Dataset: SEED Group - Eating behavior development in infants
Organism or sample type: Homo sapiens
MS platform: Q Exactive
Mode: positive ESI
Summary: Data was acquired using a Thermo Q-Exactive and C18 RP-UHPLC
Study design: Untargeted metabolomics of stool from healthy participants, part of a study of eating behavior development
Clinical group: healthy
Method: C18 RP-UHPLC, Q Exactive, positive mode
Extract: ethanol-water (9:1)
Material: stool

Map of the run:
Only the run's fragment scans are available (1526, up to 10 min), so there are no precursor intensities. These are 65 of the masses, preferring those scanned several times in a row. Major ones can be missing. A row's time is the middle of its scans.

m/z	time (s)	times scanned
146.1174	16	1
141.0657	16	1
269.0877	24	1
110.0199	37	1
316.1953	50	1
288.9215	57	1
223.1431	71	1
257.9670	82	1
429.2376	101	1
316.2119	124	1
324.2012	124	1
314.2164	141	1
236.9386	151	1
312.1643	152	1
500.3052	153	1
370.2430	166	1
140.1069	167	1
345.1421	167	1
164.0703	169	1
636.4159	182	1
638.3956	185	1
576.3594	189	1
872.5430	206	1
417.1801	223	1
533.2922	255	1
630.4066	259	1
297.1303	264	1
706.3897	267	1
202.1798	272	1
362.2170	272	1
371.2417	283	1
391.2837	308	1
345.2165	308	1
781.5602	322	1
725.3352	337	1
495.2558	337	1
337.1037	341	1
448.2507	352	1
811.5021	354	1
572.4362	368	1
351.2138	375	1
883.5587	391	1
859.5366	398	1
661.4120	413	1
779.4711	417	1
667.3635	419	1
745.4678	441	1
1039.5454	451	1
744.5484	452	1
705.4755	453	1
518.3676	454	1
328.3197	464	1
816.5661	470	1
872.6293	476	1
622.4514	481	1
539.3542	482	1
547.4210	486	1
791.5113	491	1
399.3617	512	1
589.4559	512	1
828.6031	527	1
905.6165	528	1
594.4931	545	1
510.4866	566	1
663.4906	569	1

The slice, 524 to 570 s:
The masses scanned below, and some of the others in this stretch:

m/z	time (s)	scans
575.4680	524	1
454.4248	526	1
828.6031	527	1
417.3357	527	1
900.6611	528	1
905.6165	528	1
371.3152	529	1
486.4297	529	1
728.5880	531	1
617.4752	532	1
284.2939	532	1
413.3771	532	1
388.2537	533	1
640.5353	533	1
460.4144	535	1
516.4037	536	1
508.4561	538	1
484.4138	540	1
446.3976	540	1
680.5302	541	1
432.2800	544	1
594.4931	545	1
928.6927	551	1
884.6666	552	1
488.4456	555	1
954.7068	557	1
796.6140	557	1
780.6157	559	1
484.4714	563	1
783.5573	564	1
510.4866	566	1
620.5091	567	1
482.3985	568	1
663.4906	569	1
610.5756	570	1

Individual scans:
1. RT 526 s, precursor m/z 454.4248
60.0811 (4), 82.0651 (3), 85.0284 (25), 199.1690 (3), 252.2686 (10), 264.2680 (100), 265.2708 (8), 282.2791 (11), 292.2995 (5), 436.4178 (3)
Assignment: Lipid: Cer 28:1;O2 (C28H55NO3, [M+H]+).
Peak assignments: 85.0284 = C4H5O2+; 252.2686 = C17H34N+; 264.2680 = C18H34N+; 282.2791 = C18H36NO+; 292.2995 = C20H38N+

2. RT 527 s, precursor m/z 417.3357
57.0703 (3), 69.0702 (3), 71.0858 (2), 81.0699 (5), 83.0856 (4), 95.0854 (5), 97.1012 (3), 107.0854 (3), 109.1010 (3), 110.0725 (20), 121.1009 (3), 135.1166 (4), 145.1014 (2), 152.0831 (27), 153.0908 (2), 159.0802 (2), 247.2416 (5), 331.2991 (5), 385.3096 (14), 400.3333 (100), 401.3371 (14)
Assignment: Tentative composition C27H45O3+.
Peak assignments: 81.0699 = C6H9+; 95.0854 = C7H11+; 135.1166 = C10H15+; 152.0831 = C9H12O2+•; 247.2416 = C18H31+; 331.2991 = C23H39O+; 385.3096 = C26H41O2+; 400.3333 = C27H44O2+•
Chance of each structure for C27H44O3 [M+H]+: CC(C)CCCC(C)C1CCC2C3CC(=O)C4=CC(O)C(O)CC4(C)C3CCC12C 0.08; C=C1CCC(O)(OO)CC1=CC=C1CCCC2(C)C1CCC2C(C)CCCC(C)C 0.05; Calcitriol, C=C1C(=CC=C2CCCC3(C)C2CCC3C(C)CCCC(C)(C)O)CC(O)CC1O 0.04; 5-hydroxy-5a-cholestane-3,6-dione, CC(C)CCCC(C)C1CCC2C3CC(=O)C4(O)CC(=O)CCC4(C)C3CCC12C 0.04; C=C1CCC(O)C(O)C1=CC=C1CCCC2(C)C1CCC2C(C)CCCC(C)(C)O 0.03; other 0.76

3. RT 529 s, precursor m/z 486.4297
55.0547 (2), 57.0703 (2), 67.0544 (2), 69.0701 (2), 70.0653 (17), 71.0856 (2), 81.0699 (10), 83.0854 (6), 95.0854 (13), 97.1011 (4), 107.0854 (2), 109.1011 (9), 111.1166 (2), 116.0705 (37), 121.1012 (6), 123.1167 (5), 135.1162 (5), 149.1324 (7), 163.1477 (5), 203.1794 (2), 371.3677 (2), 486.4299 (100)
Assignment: [M+H]+ of C32H55NO2; a weak lead is CC(C)CCCC(C)C1CCC2C3CCC4CC(N5CCCC5C(=O)O)CCC4(C)C3CCC12C or something close to it. Likely class: Steroids and steroid derivatives.
Peak assignments: 55.0547 = C4H7+; 57.0703 = C4H9+; 67.0544 = C5H7+; 69.0701 = C5H9+; 70.0653 = C4H8N+; 71.0856 = C5H11+; 81.0699 = C6H9+; 83.0854 = C6H11+; 95.0854 = C7H11+; 97.1011 = C7H13+; 107.0854 = C8H11+; 109.1011 = C8H13+; 111.1166 = C8H15+; 116.0705 = C5H10NO2+; 121.1012 = C9H13+; 123.1167 = C9H15+; 135.1162 = C10H15+; 149.1324 = C11H17+; 163.1477 = C12H19+; 203.1794 = C15H23+; 371.3677 = C27H47+; 486.4299 = precursor
Chance of each structure for C32H55NO2 [M+H]+: CC(C)CCCC(C)C1CCC2C3CCC4CC(N5CCCC5C(=O)O)CCC4(C)C3CCC12C 0.39; CC(C)CCCC(C)C1CCC2C3CC=C4CC(NC(C(=O)O)C(C)C)CCC4(C)C3CCC12C 0.05; other 0.56

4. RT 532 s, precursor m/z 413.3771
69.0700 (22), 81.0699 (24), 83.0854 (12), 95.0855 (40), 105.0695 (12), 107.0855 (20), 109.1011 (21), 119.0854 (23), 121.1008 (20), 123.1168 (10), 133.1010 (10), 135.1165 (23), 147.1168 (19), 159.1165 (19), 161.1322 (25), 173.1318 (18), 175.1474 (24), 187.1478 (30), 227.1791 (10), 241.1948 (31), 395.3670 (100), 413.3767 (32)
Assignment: Ion formula C29H49O+; adduct and structure open. Likely class: Steroids and steroid derivatives.
Peak assignments: 69.0700 = C5H9+; 81.0699 = C6H9+; 83.0854 = C6H11+; 95.0855 = C7H11+; 105.0695 = C8H9+; 107.0855 = C8H11+; 109.1011 = C8H13+; 119.0854 = C9H11+; 121.1008 = C9H13+; 123.1168 = C9H15+; 135.1165 = C10H15+; 147.1168 = C11H15+; 159.1165 = C12H15+; 161.1322 = C12H17+; 173.1318 = C13H17+; 175.1474 = C13H19+; 187.1478 = C14H19+; 227.1791 = C17H23+; 241.1948 = C18H25+; 395.3670 = C29H47+; 413.3767 = precursor
Chance of each structure for C29H52O3 [M+H-2H2O]+: CCC(CCC(C)C1CCC2C3CC(O)C4(O)CC(O)CCC4(C)C3CCC12C)C(C)C 0.06; CCC(CCC(C)C1CCC2C3C(O)CC4(O)CC(O)CCC4(C)C3CCC12C)C(C)C 0.04; other 0.90

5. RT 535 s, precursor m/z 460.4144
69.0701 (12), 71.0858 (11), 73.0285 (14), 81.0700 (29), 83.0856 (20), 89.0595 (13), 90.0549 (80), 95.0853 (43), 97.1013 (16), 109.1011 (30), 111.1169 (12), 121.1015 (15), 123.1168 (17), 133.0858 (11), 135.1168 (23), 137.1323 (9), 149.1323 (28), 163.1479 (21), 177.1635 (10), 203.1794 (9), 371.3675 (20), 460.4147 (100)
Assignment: Ion C30H54NO2+, likely [M+H]+ of C30H53NO2; structure open. Likely class: Steroids and steroid derivatives.
Peak assignments: 69.0701 = C5H9+; 71.0858 = C5H11+; 73.0285 = C3H5O2+; 81.0700 = C6H9+; 83.0856 = C6H11+; 90.0549 = C3H8NO2+; 95.0853 = C7H11+; 97.1013 = C7H13+; 109.1011 = C8H13+; 111.1169 = C8H15+; 121.1015 = C9H13+; 123.1168 = C9H15+; 135.1168 = C10H15+; 137.1323 = C10H17+; 149.1323 = C11H17+; 163.1479 = C12H19+; 177.1635 = C13H21+; 203.1794 = C15H23+; 371.3675 = C27H47+; 460.4147 = precursor
Chance of each structure for C30H53NO2 [M+H]+: CC(C)CCCC(C)C1CCC2C3CCC4CC(NC(C)C(=O)O)CCC4(C)C3CCC12C 0.10; CC(C)CCCC(C)C1CCC2C3CCC4CC(NCCC(=O)O)CCC4(C)C3CCC12C (in silico) 0.08; CC(C)CCCC(C)C1CCC2C3CCC4CC(OC(=O)CCN)CCC4(C)C3CCC12C (in silico) 0.06; other 0.76

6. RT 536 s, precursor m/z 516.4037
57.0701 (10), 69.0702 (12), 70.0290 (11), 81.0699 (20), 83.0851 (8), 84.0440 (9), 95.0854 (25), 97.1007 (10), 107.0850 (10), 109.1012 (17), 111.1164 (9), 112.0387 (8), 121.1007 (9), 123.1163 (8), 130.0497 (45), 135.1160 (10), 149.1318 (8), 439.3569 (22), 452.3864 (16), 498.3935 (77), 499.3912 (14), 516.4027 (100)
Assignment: Ion formula C32H54NO4+; adduct and structure open.
Peak assignments: 57.0701 = C4H9+; 69.0702 = C5H9+; 70.0290 = C3H4NO+; 81.0699 = C6H9+; 83.0851 = C6H11+; 84.0440 = C4H6NO+; 95.0854 = C7H11+; 97.1007 = C7H13+; 107.0850 = C8H11+; 109.1012 = C8H13+; 111.1164 = C8H15+; 112.0387 = C5H6NO2+; 121.1007 = C9H13+; 123.1163 = C9H15+; 130.0497 = C5H8NO3+; 135.1160 = C10H15+; 149.1318 = C11H17+; 439.3569 = C30H47O2+; 498.3935 = C32H52NO3+; 516.4027 = precursor

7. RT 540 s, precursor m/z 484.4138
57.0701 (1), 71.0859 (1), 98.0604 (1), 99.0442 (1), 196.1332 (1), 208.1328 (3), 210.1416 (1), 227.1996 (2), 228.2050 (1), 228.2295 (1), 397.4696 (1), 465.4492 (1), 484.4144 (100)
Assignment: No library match. Ranked ion formulas (unconfirmed): C32H54NO2+ 0.81. If right, neutral C32H53NO2, [M+H]+. Under C32H54NO2+: peaks explained: 227.1996 C14H27O2+, 208.1328 C12H18NO2+, 196.1332 C11H18NO2+, 99.0442 C5H7O2+, 98.0604 C5H8NO+, 71.0859 C5H11+, 57.0701 C4H9+.

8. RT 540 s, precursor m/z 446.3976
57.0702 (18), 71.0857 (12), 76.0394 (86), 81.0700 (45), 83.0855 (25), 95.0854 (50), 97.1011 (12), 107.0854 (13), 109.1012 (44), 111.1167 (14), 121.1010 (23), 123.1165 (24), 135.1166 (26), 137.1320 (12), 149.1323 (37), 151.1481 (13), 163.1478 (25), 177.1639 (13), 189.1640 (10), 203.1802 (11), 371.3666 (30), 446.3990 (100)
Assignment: C29H51NO2, [M+H]+, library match (level 2). SMILES CC(C)CCCC(C)C1CCC2C3CCC4CC(NCC(=O)O)CCC4(C)C3CCC12C.
Peak assignments: 57.0702 = C4H9+ (piece *CC(C)C); 71.0857 = C5H11+ (piece *CCC(C)C); 76.0394 = C2H6NO2+; 81.0700 = C6H9+; 83.0855 = C6H11+; 95.0854 = C7H11+; 97.1011 = C7H13+; 107.0854 = C8H11+; 109.1012 = C8H13+; 111.1167 = C8H15+; 121.1010 = C9H13+; 123.1165 = C9H15+; 135.1166 = C10H15+; 137.1320 = C10H17+; 149.1323 = C11H17+; 151.1481 = C11H19+; 163.1478 = C12H19+; 177.1639 = C13H21+; 189.1640 = C14H21+; 203.1802 = C15H23+; 371.3666 = C27H47+ (piece *C1CCC2(C)C(CCC3C2CCC2(C)C(C(C)CCCC(C)C)CCC32)C1); 446.3990 = precursor

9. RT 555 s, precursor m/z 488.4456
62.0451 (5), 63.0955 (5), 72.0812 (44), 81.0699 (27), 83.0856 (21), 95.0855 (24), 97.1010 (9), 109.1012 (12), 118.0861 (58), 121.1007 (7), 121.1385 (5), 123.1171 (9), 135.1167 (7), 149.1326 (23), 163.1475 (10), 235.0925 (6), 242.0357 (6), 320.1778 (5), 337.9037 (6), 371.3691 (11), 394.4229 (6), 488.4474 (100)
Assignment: Ion C32H58NO2+, likely [M+H]+ of C32H57NO2; structure open. Likely class: Steroids and steroid derivatives.
Peak assignments: 72.0812 = C4H10N+; 81.0699 = C6H9+; 83.0856 = C6H11+; 95.0855 = C7H11+; 97.1010 = C7H13+; 109.1012 = C8H13+; 118.0861 = C5H12NO2+; 121.1007 = C9H13+; 123.1171 = C9H15+; 135.1167 = C10H15+; 149.1326 = C11H17+; 163.1475 = C12H19+; 488.4474 = precursor
Chance of each structure for C32H57NO2 [M+H]+: CC(C)CCCC(C)C1CCC2C3CCC4CC(NC(C(=O)O)C(C)C)CCC4(C)C3CCC12C 0.15; CCCC(NC1CCC2(C)C(CCC3C2CCC2(C)C(C(C)CCCC(C)C)CCC32)C1)C(=O)O (in silico) 0.03; other 0.82

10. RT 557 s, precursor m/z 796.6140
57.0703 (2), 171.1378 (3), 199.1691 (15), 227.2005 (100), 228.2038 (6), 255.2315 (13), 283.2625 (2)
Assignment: Ion C42H86NO12+, likely [M+NH4]+ of C42H82O12; structure open.
Peak assignments: 199.1691 = C12H23O2+; 227.2005 = C14H27O2+; 255.2315 = C16H31O2+
Chance of each structure for C42H82O12 [M+NH4]+: CCCCCCCCCCCC(=O)OCCOCCOCCOCCOCCOCCOCCOCCOCCOC(=O)CCCCCCCCCCC 0.44; CCCCCCCCCCCCCC(=O)OCCOCCOCCOCCOCCOCCOCCOCCOCCOC(=O)CCCCCCCCC (in silico) 0.06; other 0.50

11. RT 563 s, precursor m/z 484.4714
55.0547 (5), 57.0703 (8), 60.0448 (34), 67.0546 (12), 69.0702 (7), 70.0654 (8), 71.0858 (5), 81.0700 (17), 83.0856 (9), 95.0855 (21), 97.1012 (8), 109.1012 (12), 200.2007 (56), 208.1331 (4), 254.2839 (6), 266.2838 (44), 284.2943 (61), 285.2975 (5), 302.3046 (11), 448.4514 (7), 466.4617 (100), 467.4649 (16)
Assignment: Ion C30H62NO3+, likely [M+H]+ of C30H61NO3; structure open. Likely class: Sphingolipids.
Peak assignments: 55.0547 = C4H7+; 57.0703 = C4H9+; 60.0448 = C2H6NO+; 67.0546 = C5H7+; 69.0702 = C5H9+; 70.0654 = C4H8N+; 71.0858 = C5H11+; 81.0700 = C6H9+; 83.0856 = C6H11+; 95.0855 = C7H11+; 97.1012 = C7H13+; 109.1012 = C8H13+; 200.2007 = C12H26NO+; 254.2839 = C17H36N+; 266.2838 = C18H36N+; 284.2943 = C18H38NO+; 302.3046 = C18H40NO2+; 448.4514 = C30H58NO+; 466.4617 = C30H60NO2+

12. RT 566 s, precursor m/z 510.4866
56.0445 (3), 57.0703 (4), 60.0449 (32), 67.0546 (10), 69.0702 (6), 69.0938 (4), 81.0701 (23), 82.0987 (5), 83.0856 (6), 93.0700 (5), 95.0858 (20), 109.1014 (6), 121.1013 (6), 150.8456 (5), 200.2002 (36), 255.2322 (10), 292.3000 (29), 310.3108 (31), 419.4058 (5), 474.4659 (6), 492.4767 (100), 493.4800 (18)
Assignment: Likely the lipid Cer 32:1;O2 (C32H63NO3, [M+H]+).
Peak assignments: 60.0449 = C2H6NO+; 67.0546 = C5H7+; 69.0702 = C5H9+; 81.0701 = C6H9+; 83.0856 = C6H11+; 93.0700 = C7H9+; 95.0858 = C7H11+; 109.1014 = C8H13+; 121.1013 = C9H13+; 200.2002 = C12H26NO+; 255.2322 = C16H31O2+; 292.3000 = C20H38N+; 310.3108 = C20H40NO+; 474.4659 = C32H60NO+; 492.4767 = C32H62NO2+

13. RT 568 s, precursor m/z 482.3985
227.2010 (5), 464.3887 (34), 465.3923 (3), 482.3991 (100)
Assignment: Tentative composition C32H52NO2+.
Peak assignments: 227.2010 = C14H27O2+; 464.3887 = C32H50NO+; 482.3991 = precursor

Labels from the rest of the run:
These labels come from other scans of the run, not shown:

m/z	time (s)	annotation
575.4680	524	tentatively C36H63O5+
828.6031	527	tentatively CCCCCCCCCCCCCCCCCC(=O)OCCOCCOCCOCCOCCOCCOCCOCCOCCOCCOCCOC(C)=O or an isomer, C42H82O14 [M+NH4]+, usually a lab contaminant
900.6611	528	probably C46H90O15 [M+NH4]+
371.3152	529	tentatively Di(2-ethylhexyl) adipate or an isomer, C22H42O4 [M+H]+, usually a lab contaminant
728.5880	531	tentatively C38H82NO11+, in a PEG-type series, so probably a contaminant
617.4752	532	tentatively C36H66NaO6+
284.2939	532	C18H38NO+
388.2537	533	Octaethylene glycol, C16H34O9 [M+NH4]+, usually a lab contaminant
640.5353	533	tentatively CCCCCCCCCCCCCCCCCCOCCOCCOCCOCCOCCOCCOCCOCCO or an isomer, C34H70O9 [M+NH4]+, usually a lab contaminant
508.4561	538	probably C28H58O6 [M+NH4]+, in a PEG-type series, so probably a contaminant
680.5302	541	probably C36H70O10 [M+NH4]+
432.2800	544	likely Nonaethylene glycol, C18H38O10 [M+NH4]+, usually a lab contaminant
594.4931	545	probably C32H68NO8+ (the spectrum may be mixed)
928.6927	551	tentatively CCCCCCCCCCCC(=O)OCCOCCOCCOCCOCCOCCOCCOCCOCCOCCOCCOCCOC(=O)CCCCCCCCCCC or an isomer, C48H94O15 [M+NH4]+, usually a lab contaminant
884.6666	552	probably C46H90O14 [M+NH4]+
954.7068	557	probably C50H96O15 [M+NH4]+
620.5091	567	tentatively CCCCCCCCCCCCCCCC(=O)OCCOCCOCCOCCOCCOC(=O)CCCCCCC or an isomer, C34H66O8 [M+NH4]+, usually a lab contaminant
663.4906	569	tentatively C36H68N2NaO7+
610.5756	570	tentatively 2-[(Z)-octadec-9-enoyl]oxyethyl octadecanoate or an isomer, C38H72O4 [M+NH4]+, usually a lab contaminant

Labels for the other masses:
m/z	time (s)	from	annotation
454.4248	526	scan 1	Cer 28:1;O2, C28H55NO3 [M+H]+
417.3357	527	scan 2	tentatively C27H45O3+
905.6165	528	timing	probably [M+Na]+ of the molecule that gives 900.6611 (C46H90O15)
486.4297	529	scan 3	tentatively CC(C)CCCC(C)C1CCC2C3CCC4CC(N5CCCC5C(=O)O)CCC4(C)C3CCC12C or an isomer, C32H55NO2 [M+H]+
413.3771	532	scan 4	C29H49O+
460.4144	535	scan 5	probably C30H53NO2 [M+H]+
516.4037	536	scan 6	C32H54NO4+
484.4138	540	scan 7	unknown
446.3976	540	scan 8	putatively CC(C)CCCC(C)C1CCC2C3CCC4CC(NCC(=O)O)CCC4(C)C3CCC12C, C29H51NO2 [M+H]+
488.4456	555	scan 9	probably C32H57NO2 [M+H]+
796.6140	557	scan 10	probably C42H82O12 [M+NH4]+
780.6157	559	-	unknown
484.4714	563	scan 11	probably C30H61NO3 [M+H]+
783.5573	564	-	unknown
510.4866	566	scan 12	likely Cer 32:1;O2, C32H63NO3 [M+H]+
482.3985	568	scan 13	tentatively C32H52NO2+

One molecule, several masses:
- At 528 s, 2 masses probably come from one molecule, C46H90O15: 900.6611 [M+NH4]+ and 905.6165 [M+Na]+.